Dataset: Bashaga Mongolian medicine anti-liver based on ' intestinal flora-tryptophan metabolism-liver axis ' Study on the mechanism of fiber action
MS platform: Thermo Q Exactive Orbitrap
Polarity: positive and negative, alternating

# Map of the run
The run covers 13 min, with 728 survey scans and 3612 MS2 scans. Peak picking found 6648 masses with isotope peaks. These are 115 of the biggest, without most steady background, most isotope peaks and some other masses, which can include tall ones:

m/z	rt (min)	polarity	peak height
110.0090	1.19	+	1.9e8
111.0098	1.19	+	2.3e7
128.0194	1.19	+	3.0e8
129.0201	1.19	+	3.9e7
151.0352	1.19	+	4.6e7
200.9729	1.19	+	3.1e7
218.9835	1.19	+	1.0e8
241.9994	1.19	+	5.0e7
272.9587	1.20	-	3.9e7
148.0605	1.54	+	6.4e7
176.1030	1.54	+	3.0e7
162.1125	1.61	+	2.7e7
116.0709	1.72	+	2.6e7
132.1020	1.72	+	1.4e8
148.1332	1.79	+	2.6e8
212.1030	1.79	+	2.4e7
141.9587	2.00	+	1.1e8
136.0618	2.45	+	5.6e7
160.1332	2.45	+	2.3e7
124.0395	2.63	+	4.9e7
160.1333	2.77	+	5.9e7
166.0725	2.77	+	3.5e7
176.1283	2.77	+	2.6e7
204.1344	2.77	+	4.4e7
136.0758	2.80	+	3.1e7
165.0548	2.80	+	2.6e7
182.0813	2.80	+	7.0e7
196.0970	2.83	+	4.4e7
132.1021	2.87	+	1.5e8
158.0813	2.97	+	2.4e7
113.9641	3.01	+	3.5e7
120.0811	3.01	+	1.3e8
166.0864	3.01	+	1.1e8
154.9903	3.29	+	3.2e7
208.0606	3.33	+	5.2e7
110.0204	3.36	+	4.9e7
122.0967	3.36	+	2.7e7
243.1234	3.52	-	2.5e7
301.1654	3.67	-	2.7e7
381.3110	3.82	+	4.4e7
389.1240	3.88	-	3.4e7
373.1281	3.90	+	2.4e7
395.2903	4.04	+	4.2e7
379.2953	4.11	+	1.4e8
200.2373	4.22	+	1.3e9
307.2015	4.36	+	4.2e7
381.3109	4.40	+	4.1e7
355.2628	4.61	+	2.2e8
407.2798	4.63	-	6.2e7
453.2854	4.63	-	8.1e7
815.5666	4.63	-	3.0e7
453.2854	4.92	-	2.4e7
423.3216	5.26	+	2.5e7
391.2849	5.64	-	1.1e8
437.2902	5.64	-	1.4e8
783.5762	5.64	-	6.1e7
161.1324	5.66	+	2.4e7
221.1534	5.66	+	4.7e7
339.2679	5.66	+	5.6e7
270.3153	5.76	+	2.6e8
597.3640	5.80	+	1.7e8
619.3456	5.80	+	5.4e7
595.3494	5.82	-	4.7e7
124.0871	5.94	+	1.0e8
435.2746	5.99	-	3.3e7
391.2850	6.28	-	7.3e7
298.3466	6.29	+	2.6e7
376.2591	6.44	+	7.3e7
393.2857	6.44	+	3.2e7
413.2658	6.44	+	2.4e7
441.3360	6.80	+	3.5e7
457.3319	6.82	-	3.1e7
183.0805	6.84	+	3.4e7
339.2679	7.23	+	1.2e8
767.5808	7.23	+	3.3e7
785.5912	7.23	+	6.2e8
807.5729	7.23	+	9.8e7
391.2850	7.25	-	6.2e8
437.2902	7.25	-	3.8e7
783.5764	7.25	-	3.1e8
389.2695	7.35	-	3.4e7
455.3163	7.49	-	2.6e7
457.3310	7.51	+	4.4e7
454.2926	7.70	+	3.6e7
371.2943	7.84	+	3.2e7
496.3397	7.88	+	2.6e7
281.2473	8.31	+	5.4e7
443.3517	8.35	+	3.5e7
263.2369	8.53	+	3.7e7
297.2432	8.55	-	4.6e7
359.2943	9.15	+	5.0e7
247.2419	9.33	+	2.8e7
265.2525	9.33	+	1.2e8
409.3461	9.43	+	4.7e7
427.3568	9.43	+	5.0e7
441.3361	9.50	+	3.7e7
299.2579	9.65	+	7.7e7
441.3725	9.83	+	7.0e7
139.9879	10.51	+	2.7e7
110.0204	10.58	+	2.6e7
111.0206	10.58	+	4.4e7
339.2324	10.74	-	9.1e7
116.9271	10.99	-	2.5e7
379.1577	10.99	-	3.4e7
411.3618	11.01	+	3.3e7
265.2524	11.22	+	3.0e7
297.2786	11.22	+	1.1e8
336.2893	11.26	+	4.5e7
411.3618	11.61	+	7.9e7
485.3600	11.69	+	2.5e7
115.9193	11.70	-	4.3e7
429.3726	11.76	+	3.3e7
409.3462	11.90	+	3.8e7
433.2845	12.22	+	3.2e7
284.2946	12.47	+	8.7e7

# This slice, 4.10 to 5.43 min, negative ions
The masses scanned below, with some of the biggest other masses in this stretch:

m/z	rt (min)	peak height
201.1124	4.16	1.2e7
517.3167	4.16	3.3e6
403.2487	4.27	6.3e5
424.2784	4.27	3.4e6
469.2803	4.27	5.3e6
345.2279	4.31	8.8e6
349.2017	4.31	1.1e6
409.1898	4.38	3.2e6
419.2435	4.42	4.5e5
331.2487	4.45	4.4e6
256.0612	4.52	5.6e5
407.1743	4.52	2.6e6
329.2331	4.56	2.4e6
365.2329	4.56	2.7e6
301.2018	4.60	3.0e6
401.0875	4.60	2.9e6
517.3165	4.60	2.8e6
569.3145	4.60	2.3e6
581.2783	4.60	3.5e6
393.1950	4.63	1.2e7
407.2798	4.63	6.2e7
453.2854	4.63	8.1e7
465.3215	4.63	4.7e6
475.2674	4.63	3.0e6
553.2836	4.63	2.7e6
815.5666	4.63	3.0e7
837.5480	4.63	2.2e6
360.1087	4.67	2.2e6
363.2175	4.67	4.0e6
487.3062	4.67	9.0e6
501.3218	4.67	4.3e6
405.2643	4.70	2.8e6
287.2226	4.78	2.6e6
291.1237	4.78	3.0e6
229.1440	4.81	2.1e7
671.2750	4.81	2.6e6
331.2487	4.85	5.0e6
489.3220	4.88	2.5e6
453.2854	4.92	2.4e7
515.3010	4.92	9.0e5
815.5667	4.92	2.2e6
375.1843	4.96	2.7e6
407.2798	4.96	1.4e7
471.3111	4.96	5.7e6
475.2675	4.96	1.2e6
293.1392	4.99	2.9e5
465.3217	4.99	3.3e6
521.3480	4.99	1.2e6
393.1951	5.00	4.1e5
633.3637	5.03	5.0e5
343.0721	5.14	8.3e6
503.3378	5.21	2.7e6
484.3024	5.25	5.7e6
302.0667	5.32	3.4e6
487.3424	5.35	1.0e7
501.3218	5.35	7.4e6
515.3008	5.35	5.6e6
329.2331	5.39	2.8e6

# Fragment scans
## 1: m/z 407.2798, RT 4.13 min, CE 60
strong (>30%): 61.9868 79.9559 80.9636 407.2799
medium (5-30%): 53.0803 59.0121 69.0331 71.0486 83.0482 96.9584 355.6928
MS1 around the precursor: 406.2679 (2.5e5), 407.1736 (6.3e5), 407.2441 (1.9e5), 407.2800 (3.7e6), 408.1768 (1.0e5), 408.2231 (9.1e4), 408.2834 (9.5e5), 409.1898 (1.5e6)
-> Tentative composition C24H39O5-. A better scan would help confirm this. Some main peaks are unassigned, so the spectrum may be mixed.

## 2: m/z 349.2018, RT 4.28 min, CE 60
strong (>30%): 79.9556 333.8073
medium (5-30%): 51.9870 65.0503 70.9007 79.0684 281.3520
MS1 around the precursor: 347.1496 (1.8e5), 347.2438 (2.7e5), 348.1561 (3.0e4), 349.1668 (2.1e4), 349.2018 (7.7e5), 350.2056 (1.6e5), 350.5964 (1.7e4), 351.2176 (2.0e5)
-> Tentative composition C20H29O5-. Some main peaks are unassigned, so the spectrum may be mixed.

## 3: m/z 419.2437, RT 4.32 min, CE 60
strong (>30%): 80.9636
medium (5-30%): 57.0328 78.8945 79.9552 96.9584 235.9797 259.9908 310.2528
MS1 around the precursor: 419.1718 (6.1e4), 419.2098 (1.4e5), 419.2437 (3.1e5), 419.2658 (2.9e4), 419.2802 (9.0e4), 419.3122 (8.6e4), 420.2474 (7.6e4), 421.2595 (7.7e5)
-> Tentative composition C24H35O6-. Some main peaks are unassigned, so the spectrum may be mixed. The spectrum may be mixed.

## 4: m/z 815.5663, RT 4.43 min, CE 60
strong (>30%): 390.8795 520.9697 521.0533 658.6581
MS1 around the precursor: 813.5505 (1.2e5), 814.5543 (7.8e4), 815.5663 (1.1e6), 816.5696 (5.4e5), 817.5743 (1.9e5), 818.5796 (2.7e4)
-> This mass peaks at the same time as that of scan 1, and together they fit one molecule, C24H40O5, as [M-H]- there and [2M-H]- here. So this ion is probably C48H79O10-.

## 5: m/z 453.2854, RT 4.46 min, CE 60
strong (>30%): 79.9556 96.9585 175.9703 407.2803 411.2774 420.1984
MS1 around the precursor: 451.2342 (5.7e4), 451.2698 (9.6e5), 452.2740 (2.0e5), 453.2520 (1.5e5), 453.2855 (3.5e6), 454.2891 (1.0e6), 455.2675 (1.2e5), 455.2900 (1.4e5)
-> This mass peaks at the same time as that of scan 1, and together they fit one molecule, C24H40O5, as [M-H]- there and [M+HCOO]- here. So this ion is probably C25H41O7-.

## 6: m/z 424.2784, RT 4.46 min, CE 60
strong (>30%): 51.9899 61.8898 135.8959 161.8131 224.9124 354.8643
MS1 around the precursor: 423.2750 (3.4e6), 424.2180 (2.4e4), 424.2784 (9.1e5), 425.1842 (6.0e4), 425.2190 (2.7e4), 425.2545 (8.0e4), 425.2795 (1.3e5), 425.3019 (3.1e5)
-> Tentative composition C24H39O6-. The selected precursor is its M+1 isotope peak.

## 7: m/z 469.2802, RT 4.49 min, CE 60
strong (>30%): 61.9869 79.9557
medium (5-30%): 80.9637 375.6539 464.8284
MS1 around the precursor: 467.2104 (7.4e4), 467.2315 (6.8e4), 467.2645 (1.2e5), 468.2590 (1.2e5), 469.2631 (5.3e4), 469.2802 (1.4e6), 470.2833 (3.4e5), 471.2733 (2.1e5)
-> Tentative composition C25H41O8-. Another ion of the same compound would help confirm this. Some main peaks are unassigned, so the spectrum may be mixed.

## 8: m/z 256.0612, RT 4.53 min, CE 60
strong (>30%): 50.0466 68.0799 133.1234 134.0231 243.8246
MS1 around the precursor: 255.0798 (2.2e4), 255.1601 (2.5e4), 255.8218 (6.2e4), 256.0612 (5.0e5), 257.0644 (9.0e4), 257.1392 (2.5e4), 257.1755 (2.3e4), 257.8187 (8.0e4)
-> Tentative composition C14H10NO4-. Some main peaks are unassigned, so the spectrum may be mixed.

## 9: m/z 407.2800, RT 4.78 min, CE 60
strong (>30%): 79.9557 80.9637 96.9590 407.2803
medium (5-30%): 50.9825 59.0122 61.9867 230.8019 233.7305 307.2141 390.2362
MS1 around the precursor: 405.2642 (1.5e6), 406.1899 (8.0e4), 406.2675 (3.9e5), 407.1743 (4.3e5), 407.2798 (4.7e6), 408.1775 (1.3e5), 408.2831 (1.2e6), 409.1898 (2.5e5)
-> Tentative composition C24H39O5-. A better scan would help confirm this. Some main peaks are unassigned, so the spectrum may be mixed.

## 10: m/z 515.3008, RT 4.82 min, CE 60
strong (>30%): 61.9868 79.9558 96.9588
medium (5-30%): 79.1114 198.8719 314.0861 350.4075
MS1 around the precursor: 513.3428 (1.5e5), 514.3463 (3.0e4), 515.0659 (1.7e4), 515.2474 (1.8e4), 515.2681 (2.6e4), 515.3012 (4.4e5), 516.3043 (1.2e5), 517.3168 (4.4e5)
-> Tentative composition C30H43O7-. A better scan would help confirm this. Some main peaks are unassigned, so the spectrum may be mixed.

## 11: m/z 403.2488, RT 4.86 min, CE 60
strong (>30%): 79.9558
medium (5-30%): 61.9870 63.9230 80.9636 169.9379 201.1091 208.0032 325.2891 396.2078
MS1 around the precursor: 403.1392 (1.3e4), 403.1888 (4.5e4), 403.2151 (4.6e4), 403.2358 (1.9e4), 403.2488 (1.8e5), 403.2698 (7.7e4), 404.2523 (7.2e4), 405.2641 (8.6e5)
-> Tentative composition C24H35O5-. Some main peaks are unassigned, so the spectrum may be mixed. The spectrum may be mixed.

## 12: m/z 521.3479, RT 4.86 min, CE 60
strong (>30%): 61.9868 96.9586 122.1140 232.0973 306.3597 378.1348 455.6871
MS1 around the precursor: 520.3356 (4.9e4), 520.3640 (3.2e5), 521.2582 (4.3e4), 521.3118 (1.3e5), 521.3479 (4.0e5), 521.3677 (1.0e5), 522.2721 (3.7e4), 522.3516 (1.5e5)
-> Tentative composition C30H49O7-. Another ion of the same compound would help confirm this. Some main peaks are unassigned, so the spectrum may be mixed.

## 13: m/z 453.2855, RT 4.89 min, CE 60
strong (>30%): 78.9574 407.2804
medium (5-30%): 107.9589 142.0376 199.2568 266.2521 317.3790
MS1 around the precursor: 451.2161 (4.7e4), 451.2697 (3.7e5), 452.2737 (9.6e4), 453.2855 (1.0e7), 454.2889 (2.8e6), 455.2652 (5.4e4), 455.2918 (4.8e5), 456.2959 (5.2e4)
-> Ion formula C25H41O7-; adduct and structure open. Some main peaks are unassigned, so the spectrum may be mixed.

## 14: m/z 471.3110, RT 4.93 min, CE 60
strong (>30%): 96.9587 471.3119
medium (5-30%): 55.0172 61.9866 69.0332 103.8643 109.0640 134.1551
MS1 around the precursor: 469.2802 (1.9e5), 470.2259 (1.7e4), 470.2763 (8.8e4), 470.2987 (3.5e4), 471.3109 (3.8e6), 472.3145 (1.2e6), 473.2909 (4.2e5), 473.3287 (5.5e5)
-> Tentative composition C29H43O5-. Another ion of the same compound would help confirm this. Some main peaks are unassigned, so the spectrum may be mixed.

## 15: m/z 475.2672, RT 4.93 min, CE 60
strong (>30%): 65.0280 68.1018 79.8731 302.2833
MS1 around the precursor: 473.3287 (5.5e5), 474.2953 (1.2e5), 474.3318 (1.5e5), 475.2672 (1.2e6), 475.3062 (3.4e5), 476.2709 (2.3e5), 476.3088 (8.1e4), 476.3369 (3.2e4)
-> Comes out with scan 13, and together they fit one molecule, C24H40O5, as [M+HCOO]- there and [M-H+HCOONa]- here. So this ion is probably C25H40NaO7-.

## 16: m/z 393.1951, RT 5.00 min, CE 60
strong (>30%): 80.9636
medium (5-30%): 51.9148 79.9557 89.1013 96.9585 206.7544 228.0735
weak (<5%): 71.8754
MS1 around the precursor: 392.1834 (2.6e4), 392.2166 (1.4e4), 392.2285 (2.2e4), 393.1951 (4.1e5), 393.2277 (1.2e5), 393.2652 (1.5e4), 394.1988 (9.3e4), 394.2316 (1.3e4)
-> Tentative composition C18H33O7S-. Another ion of the same compound would help confirm this. Some main peaks are unassigned, so the spectrum may be mixed.

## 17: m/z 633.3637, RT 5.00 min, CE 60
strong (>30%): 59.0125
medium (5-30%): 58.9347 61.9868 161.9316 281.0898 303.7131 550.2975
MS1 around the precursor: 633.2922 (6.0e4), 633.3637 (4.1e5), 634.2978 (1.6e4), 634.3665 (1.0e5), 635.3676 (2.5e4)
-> Tentative composition C35H53O10-. A better scan would help confirm this.

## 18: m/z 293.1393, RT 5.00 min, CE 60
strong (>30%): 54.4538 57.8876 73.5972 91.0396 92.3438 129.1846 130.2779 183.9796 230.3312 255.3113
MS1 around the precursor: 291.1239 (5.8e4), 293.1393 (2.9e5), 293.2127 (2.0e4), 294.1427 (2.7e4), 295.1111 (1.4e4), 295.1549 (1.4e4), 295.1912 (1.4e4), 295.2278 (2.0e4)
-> Tentative composition C16H21O5-. Some main peaks are unassigned, so the spectrum may be mixed.

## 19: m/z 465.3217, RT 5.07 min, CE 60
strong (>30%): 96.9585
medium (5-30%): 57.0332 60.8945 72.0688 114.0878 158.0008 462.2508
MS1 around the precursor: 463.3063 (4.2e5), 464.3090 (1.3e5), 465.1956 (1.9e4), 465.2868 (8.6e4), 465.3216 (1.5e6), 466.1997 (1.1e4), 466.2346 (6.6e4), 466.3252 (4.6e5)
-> Tentative composition C27H45O6-. A better scan would help confirm this. Some main peaks are unassigned, so the spectrum may be mixed.

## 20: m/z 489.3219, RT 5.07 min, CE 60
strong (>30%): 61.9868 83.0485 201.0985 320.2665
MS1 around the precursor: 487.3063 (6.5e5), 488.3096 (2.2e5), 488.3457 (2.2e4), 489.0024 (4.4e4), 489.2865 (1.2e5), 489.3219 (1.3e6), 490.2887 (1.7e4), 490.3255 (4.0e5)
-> Tentative composition C29H45O6-. Some main peaks are unassigned, so the spectrum may be mixed.

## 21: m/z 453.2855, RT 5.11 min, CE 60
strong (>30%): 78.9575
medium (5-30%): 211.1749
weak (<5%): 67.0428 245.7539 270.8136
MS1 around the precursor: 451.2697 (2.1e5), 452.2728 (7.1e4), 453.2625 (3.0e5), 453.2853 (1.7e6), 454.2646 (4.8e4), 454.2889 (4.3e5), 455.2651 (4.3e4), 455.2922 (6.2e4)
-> Tentative composition C25H41O7-. Some main peaks are unassigned, so the spectrum may be mixed.

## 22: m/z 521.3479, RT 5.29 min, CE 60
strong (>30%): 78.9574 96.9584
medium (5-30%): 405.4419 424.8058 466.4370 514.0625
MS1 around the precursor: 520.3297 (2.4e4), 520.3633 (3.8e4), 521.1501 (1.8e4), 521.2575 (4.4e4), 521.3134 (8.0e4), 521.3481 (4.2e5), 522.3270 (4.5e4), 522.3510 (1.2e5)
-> Tentative composition C30H49O7-. Another ion of the same compound would help confirm this. Some main peaks are unassigned, so the spectrum may be mixed.

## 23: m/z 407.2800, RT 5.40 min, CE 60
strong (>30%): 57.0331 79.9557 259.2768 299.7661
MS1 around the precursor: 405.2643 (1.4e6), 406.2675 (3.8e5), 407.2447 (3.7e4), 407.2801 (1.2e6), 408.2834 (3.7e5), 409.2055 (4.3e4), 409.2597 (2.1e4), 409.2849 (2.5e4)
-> This mass peaks at the same time as that of scan 13, and the two masses fit one molecule, C24H40O5, as [M+HCOO]- there and [M-H]- here. That would make the ion C24H39O5-.

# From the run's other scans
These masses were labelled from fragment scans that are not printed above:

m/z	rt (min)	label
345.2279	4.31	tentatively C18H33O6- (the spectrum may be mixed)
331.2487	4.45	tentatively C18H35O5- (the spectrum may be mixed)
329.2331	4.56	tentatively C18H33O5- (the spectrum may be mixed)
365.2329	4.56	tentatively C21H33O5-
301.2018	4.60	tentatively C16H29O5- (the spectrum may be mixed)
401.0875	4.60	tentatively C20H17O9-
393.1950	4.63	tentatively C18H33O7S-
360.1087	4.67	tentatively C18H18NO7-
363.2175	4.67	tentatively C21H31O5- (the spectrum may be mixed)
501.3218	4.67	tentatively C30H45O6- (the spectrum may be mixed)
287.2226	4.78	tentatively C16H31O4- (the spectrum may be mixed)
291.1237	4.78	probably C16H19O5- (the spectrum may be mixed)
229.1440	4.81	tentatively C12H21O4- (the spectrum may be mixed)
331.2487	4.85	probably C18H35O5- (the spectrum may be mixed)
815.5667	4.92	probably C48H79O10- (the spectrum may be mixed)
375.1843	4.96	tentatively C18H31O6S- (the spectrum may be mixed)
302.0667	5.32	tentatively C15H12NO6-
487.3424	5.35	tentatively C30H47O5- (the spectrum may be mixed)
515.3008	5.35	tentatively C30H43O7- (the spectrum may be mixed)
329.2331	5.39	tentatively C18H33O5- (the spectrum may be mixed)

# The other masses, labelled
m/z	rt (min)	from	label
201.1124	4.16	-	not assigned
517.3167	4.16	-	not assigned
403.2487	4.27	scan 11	tentatively C24H35O5- (the spectrum may be mixed)
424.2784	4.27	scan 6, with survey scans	probably an isotope peak of 423.2749
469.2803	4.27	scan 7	tentatively C25H41O8- (the spectrum may be mixed)
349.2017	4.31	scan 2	tentatively C20H29O5- (the spectrum may be mixed)
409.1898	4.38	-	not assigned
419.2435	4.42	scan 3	tentatively C24H35O6- (the spectrum may be mixed)
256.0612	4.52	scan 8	tentatively C14H10NO4- (the spectrum may be mixed)
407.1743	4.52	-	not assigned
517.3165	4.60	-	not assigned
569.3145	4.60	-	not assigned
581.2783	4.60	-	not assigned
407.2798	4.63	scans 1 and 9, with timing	probably [M-H]- of the molecule that gives 453.2854 (C24H40O5)
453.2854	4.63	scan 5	probably C25H41O7- (the spectrum may be mixed), which with 407.2798, 475.2674, 815.5666 and 837.5480 fits [M+HCOO]- of C24H40O5
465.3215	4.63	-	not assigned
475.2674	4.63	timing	probably [M-H+HCOONa]- of the molecule that gives 453.2854 (C24H40O5)
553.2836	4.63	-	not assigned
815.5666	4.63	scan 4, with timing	probably [2M-H]- of the molecule that gives 453.2854 (C24H40O5)
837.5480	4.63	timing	probably [2M+Na-2H]- of the molecule that gives 453.2854 (C24H40O5)
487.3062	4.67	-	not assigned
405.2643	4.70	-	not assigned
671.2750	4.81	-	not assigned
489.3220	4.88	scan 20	tentatively C29H45O6- (the spectrum may be mixed)
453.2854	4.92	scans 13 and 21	probably C25H41O7- (the spectrum may be mixed), which with 407.2798 and 475.2675 fits [M+HCOO]- of C24H40O5
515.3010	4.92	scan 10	tentatively C30H43O7- (the spectrum may be mixed)
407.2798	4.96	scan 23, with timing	probably [M-H]- of the molecule that gives 453.2854 (C24H40O5)
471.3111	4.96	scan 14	tentatively C29H43O5- (the spectrum may be mixed)
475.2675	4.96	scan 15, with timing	probably [M-H+HCOONa]- of the molecule that gives 453.2854 (C24H40O5)
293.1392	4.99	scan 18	tentatively C16H21O5- (the spectrum may be mixed)
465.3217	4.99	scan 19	tentatively C27H45O6- (the spectrum may be mixed)
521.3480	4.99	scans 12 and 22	tentatively C30H49O7- (the spectrum may be mixed)
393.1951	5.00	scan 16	tentatively C18H33O7S- (the spectrum may be mixed)
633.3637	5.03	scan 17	tentatively C35H53O10-
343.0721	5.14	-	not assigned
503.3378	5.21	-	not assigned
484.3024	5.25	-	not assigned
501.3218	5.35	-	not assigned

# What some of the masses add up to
- At 4.63 min, 5 masses probably come from one molecule, C24H40O5: 453.2854 [M+HCOO]-, 407.2798 [M-H]-, 475.2674 [M-H+HCOONa]-, 815.5666 [2M-H]- and 837.5480 [2M+Na-2H]-.
- At 4.92 min, 3 masses probably come from one molecule, C24H40O5: 453.2854 [M+HCOO]-, 407.2798 [M-H]- and 475.2675 [M-H+HCOONa]-.